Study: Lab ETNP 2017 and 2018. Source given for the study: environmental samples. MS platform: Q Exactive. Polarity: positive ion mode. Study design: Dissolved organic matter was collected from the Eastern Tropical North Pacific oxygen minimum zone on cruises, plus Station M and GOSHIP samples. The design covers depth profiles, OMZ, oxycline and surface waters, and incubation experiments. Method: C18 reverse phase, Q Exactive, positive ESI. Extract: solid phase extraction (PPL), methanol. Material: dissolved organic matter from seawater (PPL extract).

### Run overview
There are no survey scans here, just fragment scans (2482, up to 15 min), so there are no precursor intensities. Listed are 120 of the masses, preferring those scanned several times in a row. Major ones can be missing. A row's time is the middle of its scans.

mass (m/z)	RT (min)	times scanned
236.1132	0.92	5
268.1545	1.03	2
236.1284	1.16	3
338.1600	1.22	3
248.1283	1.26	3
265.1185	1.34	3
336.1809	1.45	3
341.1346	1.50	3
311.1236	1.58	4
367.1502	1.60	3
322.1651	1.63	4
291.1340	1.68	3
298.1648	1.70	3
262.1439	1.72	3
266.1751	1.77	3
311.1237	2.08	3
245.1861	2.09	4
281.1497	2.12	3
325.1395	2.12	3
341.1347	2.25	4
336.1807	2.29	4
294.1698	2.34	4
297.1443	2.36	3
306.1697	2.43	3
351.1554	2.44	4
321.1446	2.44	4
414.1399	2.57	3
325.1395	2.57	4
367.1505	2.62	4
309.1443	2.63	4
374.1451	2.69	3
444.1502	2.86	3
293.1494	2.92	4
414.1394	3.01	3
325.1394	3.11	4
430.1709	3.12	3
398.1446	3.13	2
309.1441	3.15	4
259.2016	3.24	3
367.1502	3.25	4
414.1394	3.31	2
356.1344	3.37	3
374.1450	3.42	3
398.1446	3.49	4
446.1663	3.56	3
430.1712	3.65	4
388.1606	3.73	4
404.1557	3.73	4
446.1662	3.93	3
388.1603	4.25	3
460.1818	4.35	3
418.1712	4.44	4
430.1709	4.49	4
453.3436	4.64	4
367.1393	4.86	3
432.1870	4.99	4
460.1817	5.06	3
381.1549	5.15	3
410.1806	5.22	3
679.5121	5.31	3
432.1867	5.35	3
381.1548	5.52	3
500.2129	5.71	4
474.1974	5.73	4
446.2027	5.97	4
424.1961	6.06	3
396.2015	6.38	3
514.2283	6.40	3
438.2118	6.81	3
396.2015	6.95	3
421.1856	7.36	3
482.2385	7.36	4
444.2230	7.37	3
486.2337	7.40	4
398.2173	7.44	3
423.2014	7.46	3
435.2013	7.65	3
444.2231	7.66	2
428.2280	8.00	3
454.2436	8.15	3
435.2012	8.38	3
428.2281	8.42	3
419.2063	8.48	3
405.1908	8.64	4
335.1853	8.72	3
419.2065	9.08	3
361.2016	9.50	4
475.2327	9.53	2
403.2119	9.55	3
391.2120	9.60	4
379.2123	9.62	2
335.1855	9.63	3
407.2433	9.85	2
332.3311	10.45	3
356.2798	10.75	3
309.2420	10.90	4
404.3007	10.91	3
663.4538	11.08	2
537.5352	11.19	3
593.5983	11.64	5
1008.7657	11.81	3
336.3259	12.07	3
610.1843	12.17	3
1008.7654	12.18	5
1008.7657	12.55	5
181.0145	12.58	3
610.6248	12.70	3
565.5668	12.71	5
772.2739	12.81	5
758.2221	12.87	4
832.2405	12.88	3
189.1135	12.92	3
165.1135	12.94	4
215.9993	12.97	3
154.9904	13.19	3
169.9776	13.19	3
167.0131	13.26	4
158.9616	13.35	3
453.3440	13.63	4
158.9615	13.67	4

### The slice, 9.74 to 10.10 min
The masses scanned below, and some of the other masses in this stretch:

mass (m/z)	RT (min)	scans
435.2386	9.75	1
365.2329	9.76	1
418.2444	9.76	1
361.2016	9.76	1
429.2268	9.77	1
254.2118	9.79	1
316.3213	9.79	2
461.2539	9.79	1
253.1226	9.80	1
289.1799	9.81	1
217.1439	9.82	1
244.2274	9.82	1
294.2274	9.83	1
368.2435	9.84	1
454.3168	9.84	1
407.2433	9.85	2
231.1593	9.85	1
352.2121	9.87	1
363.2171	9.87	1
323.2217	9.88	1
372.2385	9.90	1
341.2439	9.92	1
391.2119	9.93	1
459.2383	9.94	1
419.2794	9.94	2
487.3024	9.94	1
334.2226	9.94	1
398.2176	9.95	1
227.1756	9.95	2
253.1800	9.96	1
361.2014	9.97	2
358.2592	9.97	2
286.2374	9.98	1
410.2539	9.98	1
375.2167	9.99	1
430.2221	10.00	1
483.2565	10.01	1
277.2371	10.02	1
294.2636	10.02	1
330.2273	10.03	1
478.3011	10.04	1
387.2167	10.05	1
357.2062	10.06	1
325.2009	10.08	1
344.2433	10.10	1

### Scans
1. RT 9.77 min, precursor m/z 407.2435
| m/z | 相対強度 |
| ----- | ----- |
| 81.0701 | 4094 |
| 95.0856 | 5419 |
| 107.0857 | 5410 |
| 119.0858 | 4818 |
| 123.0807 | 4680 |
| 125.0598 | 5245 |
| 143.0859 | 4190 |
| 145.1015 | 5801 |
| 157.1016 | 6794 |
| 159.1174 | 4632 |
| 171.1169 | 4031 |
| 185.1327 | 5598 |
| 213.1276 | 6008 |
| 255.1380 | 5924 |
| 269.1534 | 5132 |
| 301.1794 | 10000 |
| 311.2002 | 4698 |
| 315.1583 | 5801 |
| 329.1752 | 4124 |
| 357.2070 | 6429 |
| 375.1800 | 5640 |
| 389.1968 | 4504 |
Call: Best ion formula, uncertain: C23H35O6+.
Fragment ions: m/z 81.0701 C6H9+; m/z 95.0856 C7H11+; m/z 107.0857 C8H11+; m/z 119.0858 C9H11+; m/z 123.0807 C8H11O+; m/z 125.0598 C7H9O2+; m/z 143.0859 C11H11+; m/z 145.1015 C11H13+; m/z 157.1016 C12H13+; m/z 159.1174 C12H15+; m/z 171.1169 C13H15+; m/z 185.1327 C14H17+; m/z 213.1276 C15H17O+; m/z 301.1794 C19H25O3+; m/z 311.2002 C21H27O2+; m/z 329.1752 C20H25O4+; m/z 357.2070 C22H29O4+
Ranked candidates for C23H34O6 [M+H]+: Tetrahydrocortisone-21-acetate, CC(=O)OCC(=O)C1(O)CCC2C3CCC4CC(O)CCC4(C)C3C(=O)CC21C 0.19; CC(=O)OCC(=O)C1(O)CCC2C3CCC4CC(=O)CCC4(C)C3C(O)CC21C 0.06; not listed 0.75

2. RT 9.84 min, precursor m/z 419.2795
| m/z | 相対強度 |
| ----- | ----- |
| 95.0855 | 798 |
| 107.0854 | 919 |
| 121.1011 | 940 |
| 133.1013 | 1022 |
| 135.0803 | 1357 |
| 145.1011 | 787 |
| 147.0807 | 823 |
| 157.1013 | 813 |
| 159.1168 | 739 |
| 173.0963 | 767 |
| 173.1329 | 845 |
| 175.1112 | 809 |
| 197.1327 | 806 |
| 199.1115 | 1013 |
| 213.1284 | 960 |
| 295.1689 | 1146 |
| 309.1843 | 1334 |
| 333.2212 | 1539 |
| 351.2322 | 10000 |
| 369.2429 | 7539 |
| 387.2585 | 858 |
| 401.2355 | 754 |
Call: Ion C25H39O5+, likely [M+H]+ of C25H38O5; structure open.
Fragment ions: m/z 95.0855 C7H11+; m/z 107.0854 C8H11+; m/z 121.1011 C9H13+; m/z 133.1013 C10H13+; m/z 135.0803 C9H11O+; m/z 145.1011 C11H13+; m/z 147.0807 C10H11O+; m/z 157.1013 C12H13+; m/z 159.1168 C12H15+; m/z 173.0963 C12H13O+; m/z 173.1329 C13H17+; m/z 175.1112 C12H15O+; m/z 197.1327 C15H17+; m/z 199.1115 C14H15O+; m/z 213.1284 C15H17O+; m/z 333.2212 C24H29O+; m/z 351.2322 C24H31O2+; m/z 369.2429 C24H33O3+

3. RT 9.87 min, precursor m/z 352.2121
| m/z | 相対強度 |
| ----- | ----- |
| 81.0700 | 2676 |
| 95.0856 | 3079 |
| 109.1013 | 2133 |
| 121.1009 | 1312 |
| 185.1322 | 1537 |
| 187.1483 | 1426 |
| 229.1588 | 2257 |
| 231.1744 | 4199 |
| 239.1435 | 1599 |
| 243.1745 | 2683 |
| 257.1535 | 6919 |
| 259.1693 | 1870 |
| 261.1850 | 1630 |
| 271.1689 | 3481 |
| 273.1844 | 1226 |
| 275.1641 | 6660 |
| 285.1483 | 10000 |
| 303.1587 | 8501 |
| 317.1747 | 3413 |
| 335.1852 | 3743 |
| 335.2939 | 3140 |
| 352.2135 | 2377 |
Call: Ion C19H30NO5+, likely [M+NH4]+ of C19H26O5; structure open.
Fragment ions: m/z 81.0700 C6H9+; m/z 95.0856 C7H11+; m/z 109.1013 C8H13+; m/z 121.1009 C9H13+; m/z 185.1322 C14H17+; m/z 187.1483 C14H19+; m/z 229.1588 C16H21O+; m/z 231.1744 C16H23O+; m/z 239.1435 C17H19O+; m/z 243.1745 C17H23O+; m/z 257.1535 C17H21O2+; m/z 259.1693 C17H23O2+; m/z 261.1850 C17H25O2+; m/z 271.1689 C18H23O2+; m/z 273.1844 C18H25O2+; m/z 275.1641 C17H23O3+; m/z 285.1483 C18H21O3+; m/z 303.1587 C18H23O4+; m/z 317.1747 C19H25O4+; m/z 335.1852 C19H27O5+; m/z 352.2135 C19H30NO5+ precursor

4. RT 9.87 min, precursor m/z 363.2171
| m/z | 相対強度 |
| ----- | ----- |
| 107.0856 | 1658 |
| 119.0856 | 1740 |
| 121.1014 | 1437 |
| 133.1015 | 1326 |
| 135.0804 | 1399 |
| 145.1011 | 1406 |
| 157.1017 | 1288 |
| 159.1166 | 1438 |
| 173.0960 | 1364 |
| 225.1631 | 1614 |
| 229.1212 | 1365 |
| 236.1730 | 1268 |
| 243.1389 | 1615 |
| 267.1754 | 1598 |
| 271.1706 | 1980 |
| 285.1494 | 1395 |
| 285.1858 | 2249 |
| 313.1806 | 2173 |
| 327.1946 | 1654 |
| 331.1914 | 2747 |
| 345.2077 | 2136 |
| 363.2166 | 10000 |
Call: Ion C21H31O5+, likely [M+H]+ of C21H30O5; structure open.
Fragment ions: m/z 107.0856 C8H11+; m/z 119.0856 C9H11+; m/z 121.1014 C9H13+; m/z 133.1015 C10H13+; m/z 135.0804 C9H11O+; m/z 145.1011 C11H13+; m/z 157.1017 C12H13+; m/z 159.1166 C12H15+; m/z 173.0960 C12H13O+; m/z 225.1631 C17H21+; m/z 243.1389 C16H19O2+; m/z 267.1754 C19H23O+; m/z 285.1494 C18H21O3+; m/z 285.1858 C19H25O2+; m/z 313.1806 C20H25O3+; m/z 327.1946 C21H27O3+; m/z 331.1914 C20H27O4+; m/z 363.2166 C21H31O5+ precursor

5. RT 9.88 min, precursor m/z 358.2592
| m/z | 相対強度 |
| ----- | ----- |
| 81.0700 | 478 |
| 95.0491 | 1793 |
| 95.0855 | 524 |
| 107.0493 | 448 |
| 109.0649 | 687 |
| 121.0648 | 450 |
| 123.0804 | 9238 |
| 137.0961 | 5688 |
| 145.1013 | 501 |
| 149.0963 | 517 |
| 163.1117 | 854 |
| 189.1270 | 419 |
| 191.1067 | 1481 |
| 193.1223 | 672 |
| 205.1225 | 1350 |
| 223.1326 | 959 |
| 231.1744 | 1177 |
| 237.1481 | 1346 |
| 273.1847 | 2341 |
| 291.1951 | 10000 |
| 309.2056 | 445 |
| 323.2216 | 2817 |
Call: Ion C19H36NO5+, likely [M+NH4]+ of C19H32O5; structure open.
Fragment ions: m/z 81.0700 C6H9+; m/z 95.0491 C6H7O+; m/z 95.0855 C7H11+; m/z 107.0493 C7H7O+; m/z 109.0649 C7H9O+; m/z 121.0648 C8H9O+; m/z 123.0804 C8H11O+; m/z 137.0961 C9H13O+; m/z 145.1013 C11H13+; m/z 149.0963 C10H13O+; m/z 163.1117 C11H15O+; m/z 189.1270 C13H17O+; m/z 191.1067 C12H15O2+; m/z 193.1223 C12H17O2+; m/z 231.1744 C16H23O+; m/z 273.1847 C18H25O2+; m/z 291.1951 C18H27O3+; m/z 309.2056 C18H29O4+; m/z 323.2216 C19H31O4+

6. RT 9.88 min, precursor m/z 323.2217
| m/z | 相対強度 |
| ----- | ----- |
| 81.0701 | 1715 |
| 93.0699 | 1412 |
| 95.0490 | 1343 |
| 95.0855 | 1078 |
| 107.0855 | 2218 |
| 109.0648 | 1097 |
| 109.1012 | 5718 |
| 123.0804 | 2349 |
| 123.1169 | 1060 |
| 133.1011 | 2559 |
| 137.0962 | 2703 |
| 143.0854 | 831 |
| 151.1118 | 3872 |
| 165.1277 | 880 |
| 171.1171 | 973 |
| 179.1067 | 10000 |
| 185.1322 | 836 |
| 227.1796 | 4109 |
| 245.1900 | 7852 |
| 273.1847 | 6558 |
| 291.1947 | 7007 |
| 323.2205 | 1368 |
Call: The ion is C19H31O4+.
Fragment ions: m/z 81.0701 C6H9+; m/z 93.0699 C7H9+; m/z 95.0490 C6H7O+; m/z 95.0855 C7H11+; m/z 107.0855 C8H11+; m/z 109.0648 C7H9O+; m/z 109.1012 C8H13+; m/z 123.0804 C8H11O+; m/z 123.1169 C9H15+; m/z 133.1011 C10H13+; m/z 137.0962 C9H13O+; m/z 143.0854 C11H11+; m/z 151.1118 C10H15O+; m/z 165.1277 C11H17O+; m/z 171.1171 C13H15+; m/z 179.1067 C11H15O2+; m/z 227.1796 C17H23+; m/z 245.1900 C17H25O+; m/z 273.1847 C18H25O2+; m/z 291.1947 C18H27O3+; m/z 323.2205 C19H31O4+ precursor

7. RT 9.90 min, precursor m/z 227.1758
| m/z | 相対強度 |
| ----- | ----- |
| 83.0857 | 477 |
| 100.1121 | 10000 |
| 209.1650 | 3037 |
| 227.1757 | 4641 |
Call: The ion is C12H23N2O2+.
Fragment ions: m/z 83.0857 C6H11+; m/z 100.1121 C6H14N+; m/z 209.1650 C12H21N2O+; m/z 227.1757 C12H23N2O2+ precursor

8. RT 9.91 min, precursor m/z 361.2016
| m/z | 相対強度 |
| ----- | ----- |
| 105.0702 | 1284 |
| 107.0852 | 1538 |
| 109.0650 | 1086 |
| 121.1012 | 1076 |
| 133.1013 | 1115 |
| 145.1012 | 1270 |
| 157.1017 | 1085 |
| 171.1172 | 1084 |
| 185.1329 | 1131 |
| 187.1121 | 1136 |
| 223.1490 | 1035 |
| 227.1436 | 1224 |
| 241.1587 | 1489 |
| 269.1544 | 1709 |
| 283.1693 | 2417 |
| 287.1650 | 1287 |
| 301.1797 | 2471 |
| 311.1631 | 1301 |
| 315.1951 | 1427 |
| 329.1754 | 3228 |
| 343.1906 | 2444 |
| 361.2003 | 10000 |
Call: The ion is C21H29O5+.
Fragment ions: m/z 105.0702 C8H9+; m/z 107.0852 C8H11+; m/z 109.0650 C7H9O+; m/z 121.1012 C9H13+; m/z 133.1013 C10H13+; m/z 145.1012 C11H13+; m/z 157.1017 C12H13+; m/z 171.1172 C13H15+; m/z 185.1329 C14H17+; m/z 187.1121 C13H15O+; m/z 223.1490 C17H19+; m/z 227.1436 C16H19O+; m/z 241.1587 C17H21O+; m/z 269.1544 C18H21O2+; m/z 283.1693 C19H23O2+; m/z 287.1650 C18H23O3+; m/z 301.1797 C19H25O3+; m/z 311.1631 C20H23O3+; m/z 315.1951 C20H27O3+; m/z 329.1754 C20H25O4+; m/z 343.1906 C21H27O4+; m/z 361.2003 C21H29O5+ precursor

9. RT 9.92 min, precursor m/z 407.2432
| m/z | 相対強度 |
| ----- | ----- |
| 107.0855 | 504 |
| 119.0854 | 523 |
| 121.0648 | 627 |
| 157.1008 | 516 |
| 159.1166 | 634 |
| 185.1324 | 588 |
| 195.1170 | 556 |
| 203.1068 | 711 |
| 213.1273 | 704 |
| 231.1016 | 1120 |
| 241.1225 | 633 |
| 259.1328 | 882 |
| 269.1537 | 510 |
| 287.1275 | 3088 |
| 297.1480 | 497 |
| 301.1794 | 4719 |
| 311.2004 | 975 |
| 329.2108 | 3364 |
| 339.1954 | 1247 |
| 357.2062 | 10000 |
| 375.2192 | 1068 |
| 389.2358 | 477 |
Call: Ion C23H35O6+, likely [M+H]+ of C23H34O6; structure open.
Fragment ions: m/z 107.0855 C8H11+; m/z 119.0854 C9H11+; m/z 121.0648 C8H9O+; m/z 157.1008 C12H13+; m/z 159.1166 C12H15+; m/z 185.1324 C14H17+; m/z 195.1170 C15H15+; m/z 203.1068 C13H15O2+; m/z 213.1273 C15H17O+; m/z 231.1016 C14H15O3+; m/z 259.1328 C16H19O3+; m/z 301.1794 C19H25O3+; m/z 311.2004 C21H27O2+; m/z 329.2108 C21H29O3+; m/z 339.1954 C22H27O3+; m/z 357.2062 C22H29O4+

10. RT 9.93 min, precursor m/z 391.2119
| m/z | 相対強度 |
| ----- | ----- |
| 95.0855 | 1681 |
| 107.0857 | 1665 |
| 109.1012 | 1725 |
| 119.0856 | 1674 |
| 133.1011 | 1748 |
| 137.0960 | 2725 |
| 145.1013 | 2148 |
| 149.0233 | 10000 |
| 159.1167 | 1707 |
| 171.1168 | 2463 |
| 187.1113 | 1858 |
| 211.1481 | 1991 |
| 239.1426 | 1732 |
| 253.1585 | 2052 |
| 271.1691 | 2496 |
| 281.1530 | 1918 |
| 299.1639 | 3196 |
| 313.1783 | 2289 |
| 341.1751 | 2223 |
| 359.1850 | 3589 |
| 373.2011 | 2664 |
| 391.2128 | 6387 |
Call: The ion is C22H31O6+.
Fragment ions: m/z 95.0855 C7H11+; m/z 107.0857 C8H11+; m/z 109.1012 C8H13+; m/z 119.0856 C9H11+; m/z 133.1011 C10H13+; m/z 137.0960 C9H13O+; m/z 145.1013 C11H13+; m/z 149.0233 C8H5O3+; m/z 159.1167 C12H15+; m/z 171.1168 C13H15+; m/z 187.1113 C13H15O+; m/z 211.1481 C16H19+; m/z 239.1426 C17H19O+; m/z 253.1585 C18H21O+; m/z 271.1691 C18H23O2+; m/z 281.1530 C19H21O2+; m/z 299.1639 C19H23O3+; m/z 341.1751 C21H25O4+; m/z 359.1850 C21H27O5+; m/z 373.2011 C22H29O5+; m/z 391.2128 C22H31O6+ precursor

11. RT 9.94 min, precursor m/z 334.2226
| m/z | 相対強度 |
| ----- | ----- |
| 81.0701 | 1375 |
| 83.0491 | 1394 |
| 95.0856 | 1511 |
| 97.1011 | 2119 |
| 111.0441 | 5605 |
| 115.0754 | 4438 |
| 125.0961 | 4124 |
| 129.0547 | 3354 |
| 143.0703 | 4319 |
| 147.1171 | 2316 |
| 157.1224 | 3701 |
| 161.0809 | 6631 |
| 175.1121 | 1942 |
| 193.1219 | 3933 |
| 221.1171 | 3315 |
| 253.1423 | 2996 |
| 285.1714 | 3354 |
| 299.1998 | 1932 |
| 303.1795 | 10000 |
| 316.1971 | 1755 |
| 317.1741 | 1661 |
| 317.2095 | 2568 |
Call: Ion C16H32NO6+, likely [M+NH4]+ of C16H28O6; structure open. Class: Fatty Acyls.
Fragment ions: m/z 81.0701 C6H9+; m/z 83.0491 C5H7O+; m/z 95.0856 C7H11+; m/z 97.1011 C7H13+; m/z 111.0441 C6H7O2+; m/z 115.0754 C6H11O2+; m/z 125.0961 C8H13O+; m/z 129.0547 C6H9O3+; m/z 143.0703 C7H11O3+; m/z 147.1171 C11H15+; m/z 157.1224 C9H17O2+; m/z 161.0809 C7H13O4+; m/z 175.1121 C12H15O+; m/z 221.1171 C13H17O3+; m/z 253.1423 C14H21O4+; m/z 303.1795 C15H27O6+

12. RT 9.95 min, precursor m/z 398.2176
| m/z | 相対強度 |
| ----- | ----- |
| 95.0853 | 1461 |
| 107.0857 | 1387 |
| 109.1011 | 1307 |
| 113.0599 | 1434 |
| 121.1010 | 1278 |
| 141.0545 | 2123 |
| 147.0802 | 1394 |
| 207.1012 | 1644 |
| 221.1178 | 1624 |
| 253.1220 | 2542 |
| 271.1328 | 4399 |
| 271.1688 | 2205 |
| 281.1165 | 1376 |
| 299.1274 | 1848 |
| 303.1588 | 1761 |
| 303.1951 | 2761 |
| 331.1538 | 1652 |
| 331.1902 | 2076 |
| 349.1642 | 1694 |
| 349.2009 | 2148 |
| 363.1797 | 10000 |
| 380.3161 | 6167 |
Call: Ion C20H32NO7+, likely [M+NH4]+ of C20H28O7; structure open.
Fragment ions: m/z 95.0853 C7H11+; m/z 107.0857 C8H11+; m/z 109.1011 C8H13+; m/z 113.0599 C6H9O2+; m/z 121.1010 C9H13+; m/z 141.0545 C7H9O3+; m/z 147.0802 C10H11O+; m/z 207.1012 C12H15O3+; m/z 221.1178 C13H17O3+; m/z 253.1220 C17H17O2+; m/z 271.1328 C17H19O3+; m/z 271.1688 C18H23O2+; m/z 281.1165 C18H17O3+; m/z 299.1274 C18H19O4+; m/z 303.1588 C18H23O4+; m/z 303.1951 C19H27O3+; m/z 331.1538 C19H23O5+; m/z 349.1642 C19H25O6+; m/z 363.1797 C20H27O6+

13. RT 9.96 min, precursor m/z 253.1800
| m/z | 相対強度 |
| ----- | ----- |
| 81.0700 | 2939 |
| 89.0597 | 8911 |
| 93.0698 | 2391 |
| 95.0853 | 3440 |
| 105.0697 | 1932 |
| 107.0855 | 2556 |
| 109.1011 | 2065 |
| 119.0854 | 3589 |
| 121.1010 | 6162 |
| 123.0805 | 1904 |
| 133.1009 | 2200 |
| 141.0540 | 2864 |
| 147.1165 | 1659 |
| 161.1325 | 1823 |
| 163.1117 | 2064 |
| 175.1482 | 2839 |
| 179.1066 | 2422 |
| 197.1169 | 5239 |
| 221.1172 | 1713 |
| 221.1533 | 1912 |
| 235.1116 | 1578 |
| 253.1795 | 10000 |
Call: Ion C15H25O3+, likely [M+H]+ of C15H24O3; structure open.
Fragment ions: m/z 81.0700 C6H9+; m/z 93.0698 C7H9+; m/z 95.0853 C7H11+; m/z 105.0697 C8H9+; m/z 107.0855 C8H11+; m/z 109.1011 C8H13+; m/z 119.0854 C9H11+; m/z 121.1010 C9H13+; m/z 123.0805 C8H11O+; m/z 133.1009 C10H13+; m/z 141.0540 C7H9O3+; m/z 147.1165 C11H15+; m/z 161.1325 C12H17+; m/z 163.1117 C11H15O+; m/z 175.1482 C13H19+; m/z 179.1066 C11H15O2+; m/z 197.1169 C11H17O3+; m/z 221.1533 C14H21O2+; m/z 253.1795 C15H25O3+ precursor

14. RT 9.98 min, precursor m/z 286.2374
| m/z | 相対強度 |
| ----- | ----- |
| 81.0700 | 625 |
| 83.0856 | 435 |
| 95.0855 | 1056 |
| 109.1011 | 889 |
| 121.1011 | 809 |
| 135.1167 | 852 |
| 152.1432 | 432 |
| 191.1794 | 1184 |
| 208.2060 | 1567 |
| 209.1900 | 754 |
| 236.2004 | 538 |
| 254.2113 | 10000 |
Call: Ion C16H32NO3+, likely [M+H]+ of C16H31NO3; structure open.
Fragment ions: m/z 81.0700 C6H9+; m/z 83.0856 C6H11+; m/z 95.0855 C7H11+; m/z 109.1011 C8H13+; m/z 121.1011 C9H13+; m/z 135.1167 C10H15+; m/z 152.1432 C10H18N+; m/z 191.1794 C14H23+; m/z 208.2060 C14H26N+; m/z 209.1900 C14H25O+; m/z 236.2004 C15H26NO+; m/z 254.2113 C15H28NO2+

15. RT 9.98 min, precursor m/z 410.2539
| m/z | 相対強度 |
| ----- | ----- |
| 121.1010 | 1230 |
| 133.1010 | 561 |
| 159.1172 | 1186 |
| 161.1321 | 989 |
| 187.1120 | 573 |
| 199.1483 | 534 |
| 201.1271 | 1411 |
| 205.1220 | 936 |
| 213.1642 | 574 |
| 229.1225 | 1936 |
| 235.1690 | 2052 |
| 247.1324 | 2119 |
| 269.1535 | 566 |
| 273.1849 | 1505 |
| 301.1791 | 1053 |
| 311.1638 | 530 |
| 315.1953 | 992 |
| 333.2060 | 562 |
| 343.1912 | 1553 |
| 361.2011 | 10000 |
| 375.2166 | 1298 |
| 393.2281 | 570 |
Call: The ion is C22H36NO6+.
Fragment ions: m/z 121.1010 C9H13+; m/z 133.1010 C10H13+; m/z 159.1172 C12H15+; m/z 161.1321 C12H17+; m/z 187.1120 C13H15O+; m/z 199.1483 C15H19+; m/z 201.1271 C14H17O+; m/z 205.1220 C13H17O2+; m/z 213.1642 C16H21+; m/z 235.1690 C15H23O2+; m/z 247.1324 C15H19O3+; m/z 273.1849 C18H25O2+; m/z 301.1791 C19H25O3+; m/z 311.1638 C20H23O3+; m/z 315.1953 C20H27O3+; m/z 333.2060 C20H29O4+; m/z 343.1912 C21H27O4+; m/z 361.2011 C21H29O5+; m/z 375.2166 C22H31O5+; m/z 393.2281 C22H33O6+

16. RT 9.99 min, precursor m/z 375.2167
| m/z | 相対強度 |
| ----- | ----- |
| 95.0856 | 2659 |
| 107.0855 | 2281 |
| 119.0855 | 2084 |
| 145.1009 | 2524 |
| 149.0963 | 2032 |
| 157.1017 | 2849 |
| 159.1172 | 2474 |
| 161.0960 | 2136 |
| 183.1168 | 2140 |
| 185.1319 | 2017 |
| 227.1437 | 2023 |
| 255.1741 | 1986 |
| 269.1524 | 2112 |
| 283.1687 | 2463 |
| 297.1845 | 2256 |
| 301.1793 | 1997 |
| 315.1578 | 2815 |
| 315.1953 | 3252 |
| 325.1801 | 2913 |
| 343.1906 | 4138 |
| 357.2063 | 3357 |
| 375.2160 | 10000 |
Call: The ion is C22H31O5+.
Fragment ions: m/z 95.0856 C7H11+; m/z 107.0855 C8H11+; m/z 119.0855 C9H11+; m/z 145.1009 C11H13+; m/z 149.0963 C10H13O+; m/z 157.1017 C12H13+; m/z 159.1172 C12H15+; m/z 161.0960 C11H13O+; m/z 183.1168 C14H15+; m/z 185.1319 C14H17+; m/z 227.1437 C16H19O+; m/z 255.1741 C18H23O+; m/z 269.1524 C18H21O2+; m/z 283.1687 C19H23O2+; m/z 297.1845 C20H25O2+; m/z 301.1793 C19H25O3+; m/z 315.1578 C19H23O4+; m/z 315.1953 C20H27O3+; m/z 325.1801 C21H25O3+; m/z 343.1906 C21H27O4+; m/z 357.2063 C22H29O4+; m/z 375.2160 C22H31O5+ precursor
Ranked candidates for C22H30O5 [M+H]+: COC1=CC(C)C2CC3OC(=O)CC4C(C)=C(OC)CC(C2(C)C1=O)C34C 0.06; COC(=O)CC1=CC2CC3C1(CCC(C)C3(C)CCC1=CC(=O)OC1)CO2 0.04; not listed 0.90

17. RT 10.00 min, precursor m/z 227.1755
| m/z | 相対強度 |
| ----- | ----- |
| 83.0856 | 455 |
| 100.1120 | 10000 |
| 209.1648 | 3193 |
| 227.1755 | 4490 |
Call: The ion is C12H23N2O2+.
Fragment ions: m/z 83.0856 C6H11+; m/z 100.1120 C6H14N+; m/z 209.1648 C12H21N2O+; m/z 227.1755 C12H23N2O2+ precursor

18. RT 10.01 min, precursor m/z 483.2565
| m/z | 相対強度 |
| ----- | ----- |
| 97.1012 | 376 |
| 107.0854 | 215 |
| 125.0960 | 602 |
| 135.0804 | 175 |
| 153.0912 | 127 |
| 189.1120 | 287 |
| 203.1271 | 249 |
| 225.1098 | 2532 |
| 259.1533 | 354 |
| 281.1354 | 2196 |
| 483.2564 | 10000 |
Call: Ion C23H40NaO9+, likely [M+Na]+ of C23H40O9; structure open. Class: Glycerolipids.
Fragment ions: m/z 97.1012 C7H13+; m/z 107.0854 C8H11+; m/z 125.0960 C8H13O+; m/z 135.0804 C9H11O+; m/z 153.0912 C9H13O2+; m/z 189.1120 C9H17O4+; m/z 203.1271 C10H19O4+; m/z 225.1098 C10H18NaO4+; m/z 259.1533 C13H23O5+; m/z 281.1354 C13H22NaO5+; m/z 483.2564 C23H40NaO9+ precursor

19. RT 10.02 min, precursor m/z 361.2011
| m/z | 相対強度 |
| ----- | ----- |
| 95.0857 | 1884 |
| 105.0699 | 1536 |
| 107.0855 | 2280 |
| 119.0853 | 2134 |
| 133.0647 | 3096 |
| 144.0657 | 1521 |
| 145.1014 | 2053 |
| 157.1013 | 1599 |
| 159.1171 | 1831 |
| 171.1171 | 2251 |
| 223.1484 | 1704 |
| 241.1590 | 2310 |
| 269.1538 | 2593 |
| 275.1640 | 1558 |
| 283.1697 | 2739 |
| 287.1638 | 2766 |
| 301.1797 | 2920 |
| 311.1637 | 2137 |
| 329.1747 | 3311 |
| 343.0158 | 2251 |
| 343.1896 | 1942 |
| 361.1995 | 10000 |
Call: The ion is C21H29O5+.
Fragment ions: m/z 95.0857 C7H11+; m/z 105.0699 C8H9+; m/z 107.0855 C8H11+; m/z 119.0853 C9H11+; m/z 133.0647 C9H9O+; m/z 145.1014 C11H13+; m/z 157.1013 C12H13+; m/z 159.1171 C12H15+; m/z 171.1171 C13H15+; m/z 223.1484 C17H19+; m/z 241.1590 C17H21O+; m/z 269.1538 C18H21O2+; m/z 275.1640 C17H23O3+; m/z 283.1697 C19H23O2+; m/z 287.1638 C18H23O3+; m/z 301.1797 C19H25O3+; m/z 311.1637 C20H23O3+; m/z 329.1747 C20H25O4+; m/z 343.1896 C21H27O4+; m/z 361.1995 C21H29O5+ precursor

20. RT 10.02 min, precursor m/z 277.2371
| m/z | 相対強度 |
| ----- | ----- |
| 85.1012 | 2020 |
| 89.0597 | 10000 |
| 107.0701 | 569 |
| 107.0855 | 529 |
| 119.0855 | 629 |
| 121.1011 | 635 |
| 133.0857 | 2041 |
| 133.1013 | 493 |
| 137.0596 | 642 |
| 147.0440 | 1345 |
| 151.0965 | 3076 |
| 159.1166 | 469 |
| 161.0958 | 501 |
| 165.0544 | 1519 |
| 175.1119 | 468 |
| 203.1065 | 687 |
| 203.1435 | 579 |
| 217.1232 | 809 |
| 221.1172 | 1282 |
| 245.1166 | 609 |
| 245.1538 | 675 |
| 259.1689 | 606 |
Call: Tentatively 2-[2-(2-nonoxyethoxy)ethoxy]ethanol, CCCCCCCCCOCCOCCOCCO (C15H32O4, [M+H]+). Class: Organooxygen compounds.
Fragment ions: m/z 85.1012 C6H13+; m/z 107.0701 C4H11O3+; m/z 107.0855 C8H11+; m/z 119.0855 C9H11+; m/z 121.1011 C9H13+; m/z 133.1013 C10H13+; m/z 151.0965 C6H15O4+
Ranked candidates for C15H32O4 [M+H]+: 2-[2-(2-nonoxyethoxy)ethoxy]ethanol, CCCCCCCCCOCCOCCOCCO 0.58; not listed 0.42

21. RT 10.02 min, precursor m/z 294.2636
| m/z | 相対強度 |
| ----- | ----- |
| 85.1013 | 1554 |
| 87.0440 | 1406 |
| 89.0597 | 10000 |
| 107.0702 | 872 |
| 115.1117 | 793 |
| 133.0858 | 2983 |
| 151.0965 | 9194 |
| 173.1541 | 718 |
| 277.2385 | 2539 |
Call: Comes out with scan 20, and together they fit one molecule, C15H32O4, as [M+H]+ there and [M+NH4]+ here. The ion is then C15H36NO4+.
Fragment ions: m/z 85.1013 C6H13+; m/z 87.0440 C4H7O2+; m/z 107.0702 C4H11O3+; m/z 115.1117 C7H15O+; m/z 151.0965 C6H15O4+; m/z 277.2385 C15H33O4+
Ranked candidates for C15H32O4 [M+NH4]+: 2-[2-(2-nonoxyethoxy)ethoxy]ethanol, CCCCCCCCCOCCOCCOCCO 0.45; 2-[2-[2-(7-methyloctoxy)ethoxy]ethoxy]ethanol, CC(C)CCCCCCOCCOCCOCCO 0.04; not listed 0.51

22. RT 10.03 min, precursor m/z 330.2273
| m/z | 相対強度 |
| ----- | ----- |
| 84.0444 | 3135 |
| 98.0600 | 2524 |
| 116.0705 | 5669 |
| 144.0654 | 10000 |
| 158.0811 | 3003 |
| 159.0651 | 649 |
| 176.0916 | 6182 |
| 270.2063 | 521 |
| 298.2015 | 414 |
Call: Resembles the [M+H]+ spectrum of aminoadipic-acid-C10:0 (CCCCCCCCCC(=O)NC(CCCC(=O)O)C(=O)O, m/z 316.2118); the precursor differs by +CH2. Ion C17H32NO5+, neutral C17H31NO5. Suggests one more CH2 (methylated form or homolog). The link is tentative.
Fragment ions: m/z 84.0444 C4H6NO+; m/z 98.0600 C5H8NO+; m/z 116.0705 C5H10NO2+; m/z 144.0654 C6H10NO3+; m/z 158.0811 C7H12NO3+; m/z 159.0651 C7H11O4+; m/z 176.0916 C7H14NO4+

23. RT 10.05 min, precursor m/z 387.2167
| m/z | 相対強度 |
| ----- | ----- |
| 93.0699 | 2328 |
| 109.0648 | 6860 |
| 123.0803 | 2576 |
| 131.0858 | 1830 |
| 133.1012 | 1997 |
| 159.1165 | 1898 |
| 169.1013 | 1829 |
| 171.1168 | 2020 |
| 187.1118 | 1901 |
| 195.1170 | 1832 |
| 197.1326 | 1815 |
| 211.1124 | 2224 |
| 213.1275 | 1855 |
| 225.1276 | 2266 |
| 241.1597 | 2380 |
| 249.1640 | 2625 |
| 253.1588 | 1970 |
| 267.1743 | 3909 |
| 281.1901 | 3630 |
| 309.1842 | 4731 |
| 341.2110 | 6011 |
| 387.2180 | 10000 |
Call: The ion is C23H31O5+.
Fragment ions: m/z 93.0699 C7H9+; m/z 109.0648 C7H9O+; m/z 123.0803 C8H11O+; m/z 131.0858 C10H11+; m/z 133.1012 C10H13+; m/z 159.1165 C12H15+; m/z 169.1013 C13H13+; m/z 171.1168 C13H15+; m/z 187.1118 C13H15O+; m/z 195.1170 C15H15+; m/z 197.1326 C15H17+; m/z 211.1124 C15H15O+; m/z 213.1275 C15H17O+; m/z 225.1276 C16H17O+; m/z 241.1597 C17H21O+; m/z 249.1640 C19H21+; m/z 253.1588 C18H21O+; m/z 267.1743 C19H23O+; m/z 281.1901 C20H25O+; m/z 309.1842 C21H25O2+; m/z 341.2110 C22H29O3+; m/z 387.2180 C23H31O5+ precursor

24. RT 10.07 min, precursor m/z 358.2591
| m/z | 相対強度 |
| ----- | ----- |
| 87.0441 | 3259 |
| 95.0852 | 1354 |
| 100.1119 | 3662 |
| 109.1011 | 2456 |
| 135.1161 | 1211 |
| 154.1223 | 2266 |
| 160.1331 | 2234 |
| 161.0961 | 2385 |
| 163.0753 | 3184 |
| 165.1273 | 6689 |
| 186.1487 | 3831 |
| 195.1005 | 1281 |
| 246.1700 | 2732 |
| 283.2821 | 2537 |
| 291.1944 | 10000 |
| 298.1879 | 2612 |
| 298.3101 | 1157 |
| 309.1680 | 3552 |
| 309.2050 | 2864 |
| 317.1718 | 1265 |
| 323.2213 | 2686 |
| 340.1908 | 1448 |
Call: The ion is C19H36NO5+.
Fragment ions: m/z 87.0441 C4H7O2+; m/z 95.0852 C7H11+; m/z 109.1011 C8H13+; m/z 135.1161 C10H15+; m/z 154.1223 C9H16NO+; m/z 160.1331 C8H18NO2+; m/z 161.0961 C11H13O+; m/z 163.0753 C10H11O2+; m/z 165.1273 C11H17O+; m/z 186.1487 C10H20NO2+; m/z 246.1700 C12H24NO4+; m/z 291.1944 C18H27O3+; m/z 309.2050 C18H29O4+; m/z 323.2213 C19H31O4+

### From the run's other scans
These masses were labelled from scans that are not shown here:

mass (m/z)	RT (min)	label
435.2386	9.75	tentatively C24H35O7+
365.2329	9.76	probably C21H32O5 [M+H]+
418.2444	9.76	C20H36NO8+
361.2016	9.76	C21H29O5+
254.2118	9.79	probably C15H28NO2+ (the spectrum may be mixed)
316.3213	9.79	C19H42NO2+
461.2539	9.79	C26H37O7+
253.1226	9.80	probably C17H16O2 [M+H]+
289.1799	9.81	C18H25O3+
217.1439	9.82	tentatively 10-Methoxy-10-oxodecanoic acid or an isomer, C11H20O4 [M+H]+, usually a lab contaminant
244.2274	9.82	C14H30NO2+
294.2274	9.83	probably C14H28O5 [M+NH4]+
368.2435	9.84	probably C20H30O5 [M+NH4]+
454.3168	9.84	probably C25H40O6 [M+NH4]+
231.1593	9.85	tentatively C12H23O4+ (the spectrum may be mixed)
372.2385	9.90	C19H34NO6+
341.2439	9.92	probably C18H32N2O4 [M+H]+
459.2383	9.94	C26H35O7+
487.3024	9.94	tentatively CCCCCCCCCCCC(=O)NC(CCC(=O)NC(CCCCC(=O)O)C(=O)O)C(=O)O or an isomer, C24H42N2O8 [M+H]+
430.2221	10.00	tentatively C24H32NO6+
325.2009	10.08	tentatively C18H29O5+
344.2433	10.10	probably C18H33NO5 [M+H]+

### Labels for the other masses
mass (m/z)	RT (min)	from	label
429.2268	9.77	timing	probably [M+Na]+ of the molecule that gives 407.2433 (C23H34O6)
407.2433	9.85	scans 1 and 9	probably C23H34O6 [M+H]+
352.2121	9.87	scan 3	probably C19H26O5 [M+NH4]+
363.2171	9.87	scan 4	probably C21H30O5 [M+H]+
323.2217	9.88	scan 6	C19H31O4+
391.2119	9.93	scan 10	C22H31O6+
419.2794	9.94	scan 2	probably C25H38O5 [M+H]+
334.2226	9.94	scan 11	probably C16H28O6 [M+NH4]+
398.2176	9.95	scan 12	probably C20H28O7 [M+NH4]+
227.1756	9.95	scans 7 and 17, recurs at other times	C12H23N2O2+ (perhaps background, or a peak's tail)
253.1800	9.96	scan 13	probably C15H24O3 [M+H]+
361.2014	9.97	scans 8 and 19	C21H29O5+
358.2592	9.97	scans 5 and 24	probably C19H32O5 [M+NH4]+
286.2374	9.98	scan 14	probably C16H31NO3 [M+H]+
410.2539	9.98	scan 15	C22H36NO6+
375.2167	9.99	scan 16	C22H31O5+
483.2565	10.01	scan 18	probably C23H40O9 [M+Na]+
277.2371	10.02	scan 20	tentatively 2-[2-(2-nonoxyethoxy)ethoxy]ethanol, C15H32O4 [M+H]+, usually a lab contaminant
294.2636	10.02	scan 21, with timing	probably [M+NH4]+ of the molecule that gives 277.2371 (tentatively 2-[2-(2-nonoxyethoxy)ethoxy]ethanol), usually a lab contaminant
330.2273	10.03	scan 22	probably C17H31NO5 [M+H]+
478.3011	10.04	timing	probably [M+NH4]+ of the molecule that gives 483.2565 (C23H40O9)
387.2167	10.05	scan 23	C23H31O5+
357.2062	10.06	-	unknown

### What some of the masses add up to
- At 9.85 min, 2 masses probably come from one molecule, C23H34O6: 407.2433 [M+H]+ and 429.2268 [M+Na]+.
- At 10.01 min, 2 masses probably come from one molecule, C23H40O9: 483.2565 [M+Na]+ and 478.3011 [M+NH4]+.
- At 10.02 min, 2 masses probably come from one molecule, tentatively 2-[2-(2-nonoxyethoxy)ethoxy]ethanol (C15H32O4), usually a lab contaminant: 277.2371 [M+H]+ and 294.2636 [M+NH4]+.